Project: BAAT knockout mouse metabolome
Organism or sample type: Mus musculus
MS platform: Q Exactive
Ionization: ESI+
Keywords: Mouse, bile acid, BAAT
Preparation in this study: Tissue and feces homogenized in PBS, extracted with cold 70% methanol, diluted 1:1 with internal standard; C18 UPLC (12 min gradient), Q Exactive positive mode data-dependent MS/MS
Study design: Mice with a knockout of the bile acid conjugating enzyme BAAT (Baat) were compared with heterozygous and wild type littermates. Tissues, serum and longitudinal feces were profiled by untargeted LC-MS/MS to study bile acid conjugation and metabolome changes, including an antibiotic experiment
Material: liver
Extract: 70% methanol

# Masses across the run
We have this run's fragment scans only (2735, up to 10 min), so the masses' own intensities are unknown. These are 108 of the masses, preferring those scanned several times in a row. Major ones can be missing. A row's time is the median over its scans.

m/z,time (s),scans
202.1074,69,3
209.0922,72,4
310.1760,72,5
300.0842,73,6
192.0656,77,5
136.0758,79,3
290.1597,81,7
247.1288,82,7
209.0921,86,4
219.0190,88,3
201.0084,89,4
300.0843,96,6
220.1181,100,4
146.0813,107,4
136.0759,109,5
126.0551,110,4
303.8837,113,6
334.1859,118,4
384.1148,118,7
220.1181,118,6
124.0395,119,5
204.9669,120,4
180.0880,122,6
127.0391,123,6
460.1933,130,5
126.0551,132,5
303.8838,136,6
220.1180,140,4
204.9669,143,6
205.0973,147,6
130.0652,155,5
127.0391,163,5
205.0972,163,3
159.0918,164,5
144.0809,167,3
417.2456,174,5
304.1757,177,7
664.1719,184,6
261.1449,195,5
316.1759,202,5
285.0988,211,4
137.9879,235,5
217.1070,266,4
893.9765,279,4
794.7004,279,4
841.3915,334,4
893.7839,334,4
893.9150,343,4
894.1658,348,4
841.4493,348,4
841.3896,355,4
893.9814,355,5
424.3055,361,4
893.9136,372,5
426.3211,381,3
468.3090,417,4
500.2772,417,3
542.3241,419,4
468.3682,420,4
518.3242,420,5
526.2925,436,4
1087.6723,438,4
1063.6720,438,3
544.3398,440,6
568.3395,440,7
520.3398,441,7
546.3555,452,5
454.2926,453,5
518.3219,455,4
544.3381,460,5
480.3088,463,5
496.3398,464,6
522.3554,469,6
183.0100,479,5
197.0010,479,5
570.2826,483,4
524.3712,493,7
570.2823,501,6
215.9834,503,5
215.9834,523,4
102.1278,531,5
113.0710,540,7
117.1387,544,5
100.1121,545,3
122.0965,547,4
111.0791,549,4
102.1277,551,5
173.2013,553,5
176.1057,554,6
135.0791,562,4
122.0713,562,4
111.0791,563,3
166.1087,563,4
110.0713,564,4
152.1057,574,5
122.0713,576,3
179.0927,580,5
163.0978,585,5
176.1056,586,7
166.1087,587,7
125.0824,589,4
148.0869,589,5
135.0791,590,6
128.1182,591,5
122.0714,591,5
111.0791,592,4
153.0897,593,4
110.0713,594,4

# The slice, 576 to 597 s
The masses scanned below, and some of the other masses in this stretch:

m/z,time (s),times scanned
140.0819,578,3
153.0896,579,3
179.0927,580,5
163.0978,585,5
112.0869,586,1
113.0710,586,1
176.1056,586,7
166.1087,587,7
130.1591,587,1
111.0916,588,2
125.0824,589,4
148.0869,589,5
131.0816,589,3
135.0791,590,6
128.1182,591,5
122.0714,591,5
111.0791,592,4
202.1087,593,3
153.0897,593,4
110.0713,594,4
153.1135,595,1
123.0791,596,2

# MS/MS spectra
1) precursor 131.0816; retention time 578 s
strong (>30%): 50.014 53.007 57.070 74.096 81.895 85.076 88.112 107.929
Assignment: C5H11N2O2+; most likely C5H10N2O2 as [M+H]+. No structure assigned.

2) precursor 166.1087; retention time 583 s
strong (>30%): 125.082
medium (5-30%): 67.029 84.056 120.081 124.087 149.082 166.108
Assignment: The ion is C7H12N5+. (p = 1.00).
Peaks:
  67.029 C3H3N2+
  84.056 C3H6N3+
  124.087 C6H10N3+
  125.082 C5H9N4+
  149.082 C7H9N4+
  166.108 precursor

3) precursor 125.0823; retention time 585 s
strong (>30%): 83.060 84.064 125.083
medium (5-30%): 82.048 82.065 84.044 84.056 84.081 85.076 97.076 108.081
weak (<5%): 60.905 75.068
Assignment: Low-mass fragments fit 108.081 C7H10N+, 97.076 C5H9N2+, 84.081 C5H10N+, 84.044 C4H6NO+, 83.060 C4H7N2+, 82.065 C5H8N+.

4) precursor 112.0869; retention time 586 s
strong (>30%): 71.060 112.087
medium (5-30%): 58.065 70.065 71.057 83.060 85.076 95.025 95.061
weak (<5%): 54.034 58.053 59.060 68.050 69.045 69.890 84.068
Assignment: The ion is C5H10N3+. (p = 1.00).
Peaks:
  54.034 C3H4N+
  58.065 C3H8N+
  59.060 C2H7N2+
  68.050 C4H6N+
  69.045 C3H5N2+
  70.065 C4H8N+
  71.060 C3H7N2+
  83.060 C4H7N2+
  85.076 C4H9N2+
  95.061 C5H7N2+
  112.087 precursor

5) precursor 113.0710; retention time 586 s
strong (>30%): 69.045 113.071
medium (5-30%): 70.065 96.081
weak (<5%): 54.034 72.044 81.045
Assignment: [M+H]+ of C5H8N2O, probably OCCn1ccnc1. (p = 0.75). Likely class: Azoles.
Candidates for C5H8N2O [M+H]+, with the chance of each:
  OCCn1ccnc1 0.75
  none of these 0.25
Peaks:
  54.034 C3H4N+
  69.045 C3H5N2+
  70.065 C4H8N+
  81.045 C4H5N2+
  113.071 precursor

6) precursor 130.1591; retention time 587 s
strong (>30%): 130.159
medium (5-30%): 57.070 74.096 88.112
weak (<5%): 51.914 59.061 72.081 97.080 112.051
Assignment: The ion is C8H20N+. (p = 1.00). Likely class: Organonitrogen compounds.
Peaks:
  57.070 C4H9+
  72.081 C4H10N+
  74.096 C4H12N+
  88.112 C5H14N+
  130.159 precursor

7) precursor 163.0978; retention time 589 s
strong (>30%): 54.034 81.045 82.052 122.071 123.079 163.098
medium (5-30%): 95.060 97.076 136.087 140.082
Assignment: The ion is C8H11N4+. (p = 1.00).
Peaks:
  54.034 C3H4N+
  81.045 C4H5N2+
  95.060 C5H7N2+
  97.076 C5H9N2+
  122.071 C6H8N3+
  123.079 C6H9N3+•
  136.087 C7H10N3+
  163.098 precursor

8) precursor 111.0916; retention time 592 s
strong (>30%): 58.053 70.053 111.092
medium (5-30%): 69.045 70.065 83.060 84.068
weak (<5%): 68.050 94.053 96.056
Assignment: The ion is C6H11N2+. (p = 1.00).
Peaks:
  68.050 C4H6N+
  69.045 C3H5N2+
  70.065 C4H8N+
  83.060 C4H7N2+
  111.092 precursor

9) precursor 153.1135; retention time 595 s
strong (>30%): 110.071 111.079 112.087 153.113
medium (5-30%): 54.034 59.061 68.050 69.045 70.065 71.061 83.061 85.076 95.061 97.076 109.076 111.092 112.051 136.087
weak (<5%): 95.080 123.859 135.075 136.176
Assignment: The ion is C7H13N4+. (p = 1.00).
Peaks:
  54.034 C3H4N+
  59.061 C2H7N2+
  68.050 C4H6N+
  69.045 C3H5N2+
  70.065 C4H8N+
  71.061 C3H7N2+
  83.061 C4H7N2+
  85.076 C4H9N2+
  95.061 C5H7N2+
  97.076 C5H9N2+
  109.076 C6H9N2+
  110.071 C5H8N3+
  111.092 C6H11N2+
  112.087 C5H10N3+
  136.087 C7H10N3+
  153.113 precursor

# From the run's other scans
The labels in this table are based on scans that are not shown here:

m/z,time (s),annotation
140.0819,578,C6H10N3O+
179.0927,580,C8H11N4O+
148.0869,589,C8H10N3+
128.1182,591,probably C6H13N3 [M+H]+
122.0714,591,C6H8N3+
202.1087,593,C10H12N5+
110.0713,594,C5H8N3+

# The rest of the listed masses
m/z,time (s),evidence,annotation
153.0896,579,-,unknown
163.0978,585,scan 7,C8H11N4+
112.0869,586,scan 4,C5H10N3+
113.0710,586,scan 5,"likely OCCn1ccnc1, C5H8N2O [M+H]+"
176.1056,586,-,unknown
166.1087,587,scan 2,C7H12N5+
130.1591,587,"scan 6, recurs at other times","C8H20N+ (perhaps background, or a peak's tail)"
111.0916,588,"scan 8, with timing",probably [M+H-NH3]+ of the molecule that gives 128.1182 (C6H13N3)
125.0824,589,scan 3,unknown
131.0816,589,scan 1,probably C5H10N2O2 [M+H]+
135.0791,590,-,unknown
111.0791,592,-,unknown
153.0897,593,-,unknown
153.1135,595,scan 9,C7H13N4+
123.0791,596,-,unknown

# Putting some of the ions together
- At 591 s, 2 masses probably come from one molecule, C6H13N3: 128.1182 [M+H]+ and 111.0916 [M+H-NH3]+.